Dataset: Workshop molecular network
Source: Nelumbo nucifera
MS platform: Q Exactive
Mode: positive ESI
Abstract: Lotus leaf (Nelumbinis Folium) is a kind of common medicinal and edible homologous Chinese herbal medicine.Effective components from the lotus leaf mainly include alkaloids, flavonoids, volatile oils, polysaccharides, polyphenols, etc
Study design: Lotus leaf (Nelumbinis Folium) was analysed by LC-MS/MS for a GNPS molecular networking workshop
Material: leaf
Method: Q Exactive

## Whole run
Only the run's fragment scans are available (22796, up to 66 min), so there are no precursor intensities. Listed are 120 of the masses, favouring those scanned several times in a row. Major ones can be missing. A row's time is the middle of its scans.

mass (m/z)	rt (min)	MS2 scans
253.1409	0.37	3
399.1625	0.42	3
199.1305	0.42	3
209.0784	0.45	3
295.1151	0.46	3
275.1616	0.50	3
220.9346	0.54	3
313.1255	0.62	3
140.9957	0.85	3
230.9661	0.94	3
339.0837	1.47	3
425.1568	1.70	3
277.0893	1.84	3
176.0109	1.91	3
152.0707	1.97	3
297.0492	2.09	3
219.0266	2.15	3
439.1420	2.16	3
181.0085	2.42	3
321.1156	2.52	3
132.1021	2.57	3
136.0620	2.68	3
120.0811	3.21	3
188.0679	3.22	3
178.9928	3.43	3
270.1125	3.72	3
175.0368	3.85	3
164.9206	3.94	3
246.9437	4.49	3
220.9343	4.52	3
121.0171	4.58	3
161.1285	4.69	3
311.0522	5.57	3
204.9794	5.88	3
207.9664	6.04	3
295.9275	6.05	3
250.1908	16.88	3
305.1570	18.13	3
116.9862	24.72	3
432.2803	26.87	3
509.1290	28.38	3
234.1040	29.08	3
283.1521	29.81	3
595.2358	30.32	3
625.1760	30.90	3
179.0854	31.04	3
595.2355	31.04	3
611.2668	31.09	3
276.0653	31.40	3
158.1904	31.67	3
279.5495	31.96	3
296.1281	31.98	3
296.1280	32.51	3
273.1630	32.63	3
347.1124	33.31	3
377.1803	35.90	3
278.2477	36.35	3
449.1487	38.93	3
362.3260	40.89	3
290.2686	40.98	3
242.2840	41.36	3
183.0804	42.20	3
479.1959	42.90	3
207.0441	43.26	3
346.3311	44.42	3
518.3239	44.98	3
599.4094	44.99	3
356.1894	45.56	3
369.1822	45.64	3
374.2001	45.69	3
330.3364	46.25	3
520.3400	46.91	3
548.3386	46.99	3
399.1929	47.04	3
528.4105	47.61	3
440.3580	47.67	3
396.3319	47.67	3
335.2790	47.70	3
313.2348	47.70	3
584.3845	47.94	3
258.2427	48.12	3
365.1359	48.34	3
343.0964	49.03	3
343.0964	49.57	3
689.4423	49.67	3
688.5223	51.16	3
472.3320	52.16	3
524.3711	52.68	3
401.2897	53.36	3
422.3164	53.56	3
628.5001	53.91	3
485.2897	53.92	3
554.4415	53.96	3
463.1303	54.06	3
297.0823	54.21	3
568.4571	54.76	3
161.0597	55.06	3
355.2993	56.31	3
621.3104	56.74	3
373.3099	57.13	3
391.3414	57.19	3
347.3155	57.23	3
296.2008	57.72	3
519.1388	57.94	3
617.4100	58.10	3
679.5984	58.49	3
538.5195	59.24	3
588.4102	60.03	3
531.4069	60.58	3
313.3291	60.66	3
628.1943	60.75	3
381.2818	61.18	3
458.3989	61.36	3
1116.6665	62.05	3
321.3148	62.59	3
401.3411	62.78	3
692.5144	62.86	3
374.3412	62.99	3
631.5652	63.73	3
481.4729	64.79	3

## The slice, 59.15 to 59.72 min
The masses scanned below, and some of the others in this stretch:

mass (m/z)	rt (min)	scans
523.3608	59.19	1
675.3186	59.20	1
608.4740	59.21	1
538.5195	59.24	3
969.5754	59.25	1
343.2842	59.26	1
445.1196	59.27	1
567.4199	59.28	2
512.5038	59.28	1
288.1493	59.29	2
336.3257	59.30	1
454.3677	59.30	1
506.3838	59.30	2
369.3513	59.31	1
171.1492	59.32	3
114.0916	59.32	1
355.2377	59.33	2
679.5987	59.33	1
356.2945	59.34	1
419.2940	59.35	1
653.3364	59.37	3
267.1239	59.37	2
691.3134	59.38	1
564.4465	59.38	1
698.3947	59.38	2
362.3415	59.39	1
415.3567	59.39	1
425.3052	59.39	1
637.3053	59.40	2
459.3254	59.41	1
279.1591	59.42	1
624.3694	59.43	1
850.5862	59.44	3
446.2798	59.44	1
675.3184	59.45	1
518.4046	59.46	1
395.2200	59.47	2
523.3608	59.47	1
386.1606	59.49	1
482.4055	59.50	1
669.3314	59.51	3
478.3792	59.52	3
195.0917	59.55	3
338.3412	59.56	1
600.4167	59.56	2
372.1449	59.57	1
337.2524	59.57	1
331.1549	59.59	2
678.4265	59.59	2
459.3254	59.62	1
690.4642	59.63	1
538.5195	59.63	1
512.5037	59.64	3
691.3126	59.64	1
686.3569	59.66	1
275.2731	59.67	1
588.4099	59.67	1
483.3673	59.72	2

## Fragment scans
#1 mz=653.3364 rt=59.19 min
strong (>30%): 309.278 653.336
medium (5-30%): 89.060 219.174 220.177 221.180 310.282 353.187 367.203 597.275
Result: Neutral losses: C4H8 to 597.275. Low-mass fragments fit 89.060 C4H9O2+. Possible markers: 89.060 (polyethylene glycol unit).

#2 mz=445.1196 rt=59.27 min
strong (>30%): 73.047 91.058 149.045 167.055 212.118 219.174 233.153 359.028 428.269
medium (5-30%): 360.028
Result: Low-mass fragments fit 149.045 C5H9O5+.

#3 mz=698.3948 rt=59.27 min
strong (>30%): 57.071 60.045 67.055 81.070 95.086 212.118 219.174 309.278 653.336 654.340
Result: Low-mass fragments fit 95.086 C7H11+, 81.070 C6H9+.

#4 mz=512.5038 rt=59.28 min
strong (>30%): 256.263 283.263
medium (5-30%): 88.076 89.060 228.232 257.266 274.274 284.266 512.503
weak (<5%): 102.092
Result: Ion formula C32H66NO3+; adduct and structure open.
Assigned peaks: 88.076 C4H10NO+; 102.092 C5H12NO+; 228.232 C14H30NO+; 256.263 C16H34NO+; 274.274 C16H36NO2+; 283.263 C18H35O2+; 512.503 C32H66NO3+ precursor

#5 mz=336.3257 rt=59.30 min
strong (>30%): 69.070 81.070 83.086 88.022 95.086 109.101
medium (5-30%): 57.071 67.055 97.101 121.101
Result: Ion formula C22H42NO+; adduct and structure open.
Assigned peaks: 57.071 C4H9+; 67.055 C5H7+; 69.070 C5H9+; 81.070 C6H9+; 83.086 C6H11+; 95.086 C7H11+; 97.101 C7H13+; 109.101 C8H13+; 121.101 C9H13+

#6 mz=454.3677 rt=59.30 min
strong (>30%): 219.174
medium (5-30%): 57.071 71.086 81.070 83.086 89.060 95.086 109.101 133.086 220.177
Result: Best ion formula, uncertain: C30H48NO2+.
Assigned peaks: 57.071 C4H9+; 71.086 C5H11+; 81.070 C6H9+; 83.086 C6H11+; 95.086 C7H11+; 109.101 C8H13+; 219.174 C15H23O+

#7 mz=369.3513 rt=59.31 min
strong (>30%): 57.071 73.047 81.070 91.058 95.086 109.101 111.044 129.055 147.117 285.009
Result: Low-mass fragments fit 147.117 C11H15+, 129.055 C6H9O3+, 111.044 C6H7O2+, 109.101 C8H13+, 95.086 C7H11+, 81.070 C6H9+.

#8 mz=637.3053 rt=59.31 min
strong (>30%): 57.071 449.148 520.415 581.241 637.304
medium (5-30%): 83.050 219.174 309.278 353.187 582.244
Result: Low-mass fragments fit 83.050 C5H7O+.

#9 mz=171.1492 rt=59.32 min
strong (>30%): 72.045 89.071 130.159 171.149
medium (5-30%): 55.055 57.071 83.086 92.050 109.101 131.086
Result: [M+H]+ of C9H18N2O; best candidate, uncertain: 3-Cyclohexyl-1,1-dimethylurea, CN(C)C(=O)NC1CCCCC1.
Candidates for C9H18N2O [M+H]+, with the chance of each: 3-Cyclohexyl-1,1-dimethylurea, CN(C)C(=O)NC1CCCCC1, p=0.51; something else, p=0.49
Assigned peaks: 55.055 C4H7+; 57.071 C4H9+; 72.045 C3H6NO+; 83.086 C6H11+; 89.071 C3H9N2O+; 92.050 C6H6N+; 109.101 C8H13+; 171.149 C9H19N2O+ precursor

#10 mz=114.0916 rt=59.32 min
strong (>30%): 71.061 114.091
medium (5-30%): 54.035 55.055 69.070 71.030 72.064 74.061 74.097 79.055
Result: Likely formula C6H11NO ([M+H]+, ion C6H12NO+).

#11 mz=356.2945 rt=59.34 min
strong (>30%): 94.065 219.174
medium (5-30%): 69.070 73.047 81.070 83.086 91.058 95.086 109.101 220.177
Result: Likely formula C24H37NO ([M+H]+, ion C24H38NO+).
Assigned peaks: 69.070 C5H9+; 81.070 C6H9+; 83.086 C6H11+; 94.065 C6H8N+; 95.086 C7H11+; 109.101 C8H13+; 219.174 C15H23O+

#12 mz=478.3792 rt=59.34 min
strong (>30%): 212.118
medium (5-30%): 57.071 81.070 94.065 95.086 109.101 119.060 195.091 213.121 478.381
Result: Likely formula C31H47N3O ([M+H]+, ion C31H48N3O+). Class: Benzene and substituted derivatives.
Candidates for C31H47N3O [M+H]+, with the chance of each: CCCCCCCCCCCCCCCCCC(=O)NC(=Nc1ccccc1)Nc1ccccc1 (in silico), p=0.20; something else, p=0.80
Assigned peaks: 57.071 C4H9+; 81.070 C6H9+; 94.065 C6H8N+; 95.086 C7H11+; 109.101 C8H13+; 119.060 C7H7N2+; 195.091 C13H11N2+; 212.118 C13H14N3+; 478.381 C31H48N3O+ precursor

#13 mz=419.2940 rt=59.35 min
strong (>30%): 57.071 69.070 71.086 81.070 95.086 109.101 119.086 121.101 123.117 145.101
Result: Low-mass fragments fit 145.101 C11H13+, 123.117 C9H15+, 121.101 C9H13+, 119.086 C9H11+, 109.101 C8H13+, 95.086 C7H11+, 81.070 C6H9+, 71.086 C5H11+, 69.070 C5H9+.

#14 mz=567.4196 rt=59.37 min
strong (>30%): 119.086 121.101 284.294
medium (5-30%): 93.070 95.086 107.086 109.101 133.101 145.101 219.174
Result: Likely formula C40H54O2 ([M+H]+, ion C40H55O2+). Class: Prenol lipids.
Assigned peaks: 93.070 C7H9+; 95.086 C7H11+; 107.086 C8H11+; 109.101 C8H13+; 119.086 C9H11+; 121.101 C9H13+; 133.101 C10H13+; 145.101 C11H13+; 219.174 C15H23O+

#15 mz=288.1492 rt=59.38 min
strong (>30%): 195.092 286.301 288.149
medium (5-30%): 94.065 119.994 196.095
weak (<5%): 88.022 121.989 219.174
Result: Ion formula C19H18N3+; adduct and structure open.

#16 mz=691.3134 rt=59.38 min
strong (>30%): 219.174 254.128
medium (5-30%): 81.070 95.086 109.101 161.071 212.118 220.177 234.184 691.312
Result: Low-mass fragments fit 161.071 C9H9N2O+, 109.101 C8H13+, 95.086 C7H11+, 81.070 C6H9+.

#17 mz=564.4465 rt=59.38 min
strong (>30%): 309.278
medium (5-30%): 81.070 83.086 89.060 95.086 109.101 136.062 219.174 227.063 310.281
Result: Tentatively CCCCCCCCC=CCCCCCCCC(=O)OCCOCCOCCOCCOCCOCCO or a related isomer (C30H58O8, [M+NH4]+). Class: Fatty Acyls.
Assigned peaks: 81.070 C6H9+; 83.086 C6H11+; 95.086 C7H11+; 109.101 C8H13+; 219.174 C15H23O+; 309.278 C20H37O2+

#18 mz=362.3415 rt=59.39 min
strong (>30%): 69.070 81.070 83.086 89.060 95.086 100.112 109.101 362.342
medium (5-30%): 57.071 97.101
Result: Ion formula C24H44NO+; adduct and structure open.
Assigned peaks: 57.071 C4H9+; 69.070 C5H9+; 81.070 C6H9+; 83.086 C6H11+; 95.086 C7H11+; 97.101 C7H13+; 100.112 C6H14N+; 109.101 C8H13+; 362.342 C24H44NO+ precursor

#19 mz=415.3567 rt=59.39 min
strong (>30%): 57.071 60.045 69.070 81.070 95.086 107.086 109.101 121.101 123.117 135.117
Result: Likely formula C28H46O2 ([M+H]+, ion C28H47O2+).
Assigned peaks: 57.071 C4H9+; 69.070 C5H9+; 81.070 C6H9+; 95.086 C7H11+; 107.086 C8H11+; 109.101 C8H13+; 121.101 C9H13+; 123.117 C9H15+; 135.117 C10H15+

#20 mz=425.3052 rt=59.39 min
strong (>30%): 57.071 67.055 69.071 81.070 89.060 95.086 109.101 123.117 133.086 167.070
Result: Best ion formula, uncertain: C28H41O3+.
Assigned peaks: 57.071 C4H9+; 67.055 C5H7+; 69.071 C5H9+; 81.070 C6H9+; 95.086 C7H11+; 109.101 C8H13+; 123.117 C9H15+; 167.070 C9H11O3+

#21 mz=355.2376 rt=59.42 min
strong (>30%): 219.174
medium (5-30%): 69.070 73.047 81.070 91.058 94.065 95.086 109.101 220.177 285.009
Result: Likely formula C22H30N2O2 ([M+H]+, ion C22H31N2O2+).
Assigned peaks: 69.070 C5H9+; 81.070 C6H9+; 94.065 C6H8N+; 95.086 C7H11+; 109.101 C8H13+; 219.174 C15H23O+

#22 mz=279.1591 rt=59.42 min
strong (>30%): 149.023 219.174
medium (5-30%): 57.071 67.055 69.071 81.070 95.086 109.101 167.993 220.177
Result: Tentatively Diisobutyl phthalate, CC(C)COC(=O)c1ccccc1C(=O)OCC(C)C or a related isomer (C16H22O4, [M+H]+).
Assigned peaks: 57.071 C4H9+; 67.055 C5H7+; 69.071 C5H9+; 81.070 C6H9+; 95.086 C7H11+; 109.101 C8H13+; 149.023 C8H5O3+

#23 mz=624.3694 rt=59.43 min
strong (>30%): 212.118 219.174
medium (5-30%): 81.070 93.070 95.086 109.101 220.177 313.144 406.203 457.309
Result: Low-mass fragments fit 109.101 C8H13+, 95.086 C7H11+, 93.070 C7H9+, 81.070 C6H9+.

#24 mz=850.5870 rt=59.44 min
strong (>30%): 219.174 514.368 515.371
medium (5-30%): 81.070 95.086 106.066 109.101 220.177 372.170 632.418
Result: Low-mass fragments fit 109.101 C8H13+, 106.066 C7H8N+, 95.086 C7H11+, 81.070 C6H9+.

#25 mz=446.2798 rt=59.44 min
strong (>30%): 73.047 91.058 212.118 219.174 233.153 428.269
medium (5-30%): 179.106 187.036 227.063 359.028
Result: Neutral losses: H2O to 428.269.

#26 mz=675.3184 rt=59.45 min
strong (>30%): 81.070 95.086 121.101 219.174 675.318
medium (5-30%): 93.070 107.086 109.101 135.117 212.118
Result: Low-mass fragments fit 135.117 C10H15+, 121.101 C9H13+, 109.101 C8H13+, 107.086 C8H11+, 95.086 C7H11+, 93.070 C7H9+, 81.070 C6H9+.

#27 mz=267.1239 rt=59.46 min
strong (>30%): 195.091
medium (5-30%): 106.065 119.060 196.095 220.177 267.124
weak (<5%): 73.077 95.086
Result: Tentative formulas, best first: C15H15N4O+ 0.60. The first would be C15H14N4O as [M+H]+. Under C15H15N4O+: assigned product ions: 195.091 C13H11N2+, 119.060 C7H7N2+, 106.065 C7H8N+, 95.086 C7H11+, 73.077 C3H9N2+.

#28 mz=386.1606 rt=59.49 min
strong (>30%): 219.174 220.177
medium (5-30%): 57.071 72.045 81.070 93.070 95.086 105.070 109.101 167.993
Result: Tentatively CC(C)(C)c1cc(Cn2c(=S)sc3ccccc32)cc(C(C)(C)C)c1O or a related isomer (C22H27NOS2, [M+H]+). Class: Benzothiazoles.
Candidates for C22H27NOS2 [M+H]+, with the chance of each: CC(C)(C)c1cc(Cn2c(=S)sc3ccccc32)cc(C(C)(C)C)c1O, p=0.21; CC(C)(C)c1cc(CSc2nc3ccccc3s2)cc(C(C)(C)C)c1O, p=0.06; CCC(C)c1cc(Cn2c(=S)sc3ccccc32)cc(C(C)CC)c1O, p=0.05; something else, p=0.68
Assigned peaks: 57.071 C4H9+; 72.045 C3H6NO+; 81.070 C6H9+; 93.070 C7H9+; 95.086 C7H11+; 105.070 C8H9+; 109.101 C8H13+; 167.993 C7H6NS2+; 219.174 C15H23O+

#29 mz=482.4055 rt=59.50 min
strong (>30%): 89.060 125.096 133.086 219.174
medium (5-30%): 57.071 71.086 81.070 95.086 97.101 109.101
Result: Likely formula C25H52O7 ([M+NH4]+, ion C25H56NO7+). Class: Organooxygen compounds. A better scan would help confirm this.
Candidates for C25H52O7 [M+NH4]+, with the chance of each: CCCCCCCCCCCCCOCCOCCOCCOCCOCCOCCO, p=0.17; CCCCCCCCCCCC(C)OCCOCCOCCOCCOCCOCCO (in silico), p=0.10; CC(C)CCCCCCCCCCOCCOCCOCCOCCOCCOCCO, p=0.03; something else, p=0.70
Assigned peaks: 57.071 C4H9+; 71.086 C5H11+; 81.070 C6H9+; 95.086 C7H11+; 97.101 C7H13+; 109.101 C8H13+; 125.096 C8H13O+; 219.174 C15H23O+

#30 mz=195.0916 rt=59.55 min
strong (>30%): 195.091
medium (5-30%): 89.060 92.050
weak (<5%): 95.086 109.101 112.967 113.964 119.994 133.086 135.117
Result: Best ion formula, uncertain: C13H11N2+. Possibly formed in the source.

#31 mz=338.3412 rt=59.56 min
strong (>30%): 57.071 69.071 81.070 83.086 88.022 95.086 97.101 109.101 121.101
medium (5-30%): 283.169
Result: Ion formula C22H44NO+; adduct and structure open.
Assigned peaks: 57.071 C4H9+; 69.071 C5H9+; 81.070 C6H9+; 83.086 C6H11+; 95.086 C7H11+; 97.101 C7H13+; 109.101 C8H13+; 121.101 C9H13+

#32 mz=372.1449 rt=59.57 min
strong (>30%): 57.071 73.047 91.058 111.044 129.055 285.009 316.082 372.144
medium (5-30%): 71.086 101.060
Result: Neutral losses: C4H8 to 316.082. Low-mass fragments fit 129.055 C6H9O3+, 111.044 C6H7O2+, 101.060 C5H9O2+, 71.086 C5H11+.

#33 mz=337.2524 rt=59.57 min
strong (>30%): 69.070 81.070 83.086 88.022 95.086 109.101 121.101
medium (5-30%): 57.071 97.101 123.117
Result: Best ion formula, uncertain: C24H33O+.
Assigned peaks: 57.071 C4H9+; 69.070 C5H9+; 81.070 C6H9+; 83.086 C6H11+; 95.086 C7H11+; 97.101 C7H13+; 109.101 C8H13+; 121.101 C9H13+; 123.117 C9H15+

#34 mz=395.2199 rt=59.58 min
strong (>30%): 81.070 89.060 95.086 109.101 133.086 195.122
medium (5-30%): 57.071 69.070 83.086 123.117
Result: Low-mass fragments fit 133.086 C6H13O3+, 123.117 C9H15+, 109.101 C8H13+, 95.086 C7H11+, 89.060 C4H9O2+, 83.086 C6H11+, 81.070 C6H9+. Possible markers: 133.086 (polyethylene glycol unit), 89.060 (polyethylene glycol unit). Tentative formulas, best first: C18H36O7P+ 0.25; C17H35N2O6S+ 0.08.

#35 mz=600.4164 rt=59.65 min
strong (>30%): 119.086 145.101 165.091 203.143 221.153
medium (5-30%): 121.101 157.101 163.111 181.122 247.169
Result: Low-mass fragments fit 163.111 C11H15O+, 157.101 C12H13+, 145.101 C11H13+, 121.101 C9H13+, 119.086 C9H11+.

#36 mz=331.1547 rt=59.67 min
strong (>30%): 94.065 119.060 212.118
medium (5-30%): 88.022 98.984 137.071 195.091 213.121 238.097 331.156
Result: Best ion formula, uncertain: C20H19N4O+. Class: Benzene and substituted derivatives.
Candidates for C20H18N4O [M+H]+, with the chance of each: 1-(N,N'-diphenylcarbamimidoyl)-3-phenylurea, O=C(NC(=Nc1ccccc1)Nc1ccccc1)Nc1ccccc1, p=0.34; something else, p=0.66
Assigned peaks: 94.065 C6H8N+; 119.060 C7H7N2+; 137.071 C7H9N2O+; 195.091 C13H11N2+; 212.118 C13H14N3+; 238.097 C14H12N3O+; 331.156 C20H19N4O+ precursor

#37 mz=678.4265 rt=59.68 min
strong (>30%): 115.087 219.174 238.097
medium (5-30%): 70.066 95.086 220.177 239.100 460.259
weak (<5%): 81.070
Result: Low-mass fragments fit 115.087 C5H11N2O+, 95.086 C7H11+, 70.066 C4H8N+.

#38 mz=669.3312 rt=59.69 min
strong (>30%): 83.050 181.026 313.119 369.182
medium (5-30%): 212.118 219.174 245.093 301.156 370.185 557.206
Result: Best ion formula, uncertain: C34H55O9P2+.
Assigned peaks: 83.050 C5H7O+; 181.026 C5H10O5P+; 219.174 C15H23O+; 245.093 C11H18O4P+; 301.156 C15H26O4P+; 313.119 C15H22O5P+; 369.182 C19H30O5P+; 557.206 C26H39O9P2+

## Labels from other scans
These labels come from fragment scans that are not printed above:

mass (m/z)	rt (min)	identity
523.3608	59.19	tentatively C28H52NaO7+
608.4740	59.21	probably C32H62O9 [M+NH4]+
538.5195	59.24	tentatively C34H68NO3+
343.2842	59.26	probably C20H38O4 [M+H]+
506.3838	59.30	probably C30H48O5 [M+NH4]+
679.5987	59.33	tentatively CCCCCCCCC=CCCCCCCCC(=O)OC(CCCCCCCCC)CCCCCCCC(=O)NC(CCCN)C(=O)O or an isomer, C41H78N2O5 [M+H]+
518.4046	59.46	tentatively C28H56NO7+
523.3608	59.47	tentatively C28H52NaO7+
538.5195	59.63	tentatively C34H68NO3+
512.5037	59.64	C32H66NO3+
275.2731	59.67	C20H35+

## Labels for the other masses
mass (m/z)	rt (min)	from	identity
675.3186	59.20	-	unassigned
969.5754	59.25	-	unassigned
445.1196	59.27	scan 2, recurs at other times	unassigned (perhaps background, or a peak's tail)
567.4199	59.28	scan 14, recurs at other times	probably C40H54O2 [M+H]+ (perhaps background, or a peak's tail)
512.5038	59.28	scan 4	C32H66NO3+
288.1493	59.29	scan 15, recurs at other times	probably C19H18N3+ (perhaps background, or a peak's tail)
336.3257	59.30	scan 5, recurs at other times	C22H42NO+ (perhaps background, or a peak's tail)
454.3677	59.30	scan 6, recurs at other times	tentatively C30H48NO2+ (perhaps background, or a peak's tail)
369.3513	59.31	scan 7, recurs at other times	unassigned (perhaps background, or a peak's tail)
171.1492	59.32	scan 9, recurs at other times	tentatively 3-Cyclohexyl-1,1-dimethylurea, C9H18N2O [M+H]+ (perhaps background, or a peak's tail)
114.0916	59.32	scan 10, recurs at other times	probably C6H11NO [M+H]+ (perhaps background, or a peak's tail)
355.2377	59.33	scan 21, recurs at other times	probably C22H30N2O2 [M+H]+ (perhaps background, or a peak's tail)
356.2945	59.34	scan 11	probably C24H37NO [M+H]+
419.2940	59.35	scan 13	unassigned
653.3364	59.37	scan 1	unassigned
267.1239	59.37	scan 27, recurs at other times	unassigned (perhaps background, or a peak's tail)
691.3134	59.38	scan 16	unassigned
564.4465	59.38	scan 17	tentatively CCCCCCCCC=CCCCCCCCC(=O)OCCOCCOCCOCCOCCOCCO or an isomer, C30H58O8 [M+NH4]+, usually a lab contaminant
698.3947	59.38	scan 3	unassigned
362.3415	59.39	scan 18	C24H44NO+
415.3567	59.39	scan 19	probably C28H46O2 [M+H]+
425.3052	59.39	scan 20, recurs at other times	tentatively C28H41O3+ (perhaps background, or a peak's tail)
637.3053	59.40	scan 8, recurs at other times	unassigned (perhaps background, or a peak's tail)
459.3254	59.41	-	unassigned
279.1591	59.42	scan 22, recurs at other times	tentatively Diisobutyl phthalate or an isomer, C16H22O4 [M+H]+, usually a lab contaminant (perhaps background, or a peak's tail)
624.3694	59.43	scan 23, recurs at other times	unassigned (perhaps background, or a peak's tail)
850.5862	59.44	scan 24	unassigned
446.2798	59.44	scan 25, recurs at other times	unassigned (perhaps background, or a peak's tail)
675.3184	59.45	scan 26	unassigned
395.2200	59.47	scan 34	unassigned
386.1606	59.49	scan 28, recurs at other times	tentatively CC(C)(C)c1cc(Cn2c(=S)sc3ccccc32)cc(C(C)(C)C)c1O or an isomer, C22H27NOS2 [M+H]+ (perhaps background, or a peak's tail)
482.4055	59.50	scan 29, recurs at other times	probably C25H52O7 [M+NH4]+ (perhaps background, or a peak's tail)
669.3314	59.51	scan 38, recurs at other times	tentatively C34H55O9P2+ (perhaps background, or a peak's tail)
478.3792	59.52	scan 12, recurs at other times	probably C31H47N3O [M+H]+ (perhaps background, or a peak's tail)
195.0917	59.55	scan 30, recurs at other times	tentatively C13H11N2+ (perhaps background, or a peak's tail)
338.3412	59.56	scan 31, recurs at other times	C22H44NO+ (perhaps background, or a peak's tail)
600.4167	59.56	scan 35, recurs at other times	unassigned (perhaps background, or a peak's tail)
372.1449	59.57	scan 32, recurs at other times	unassigned (perhaps background, or a peak's tail)
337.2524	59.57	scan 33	tentatively C24H33O+
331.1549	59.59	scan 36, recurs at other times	tentatively C20H19N4O+ (perhaps background, or a peak's tail)
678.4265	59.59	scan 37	unassigned
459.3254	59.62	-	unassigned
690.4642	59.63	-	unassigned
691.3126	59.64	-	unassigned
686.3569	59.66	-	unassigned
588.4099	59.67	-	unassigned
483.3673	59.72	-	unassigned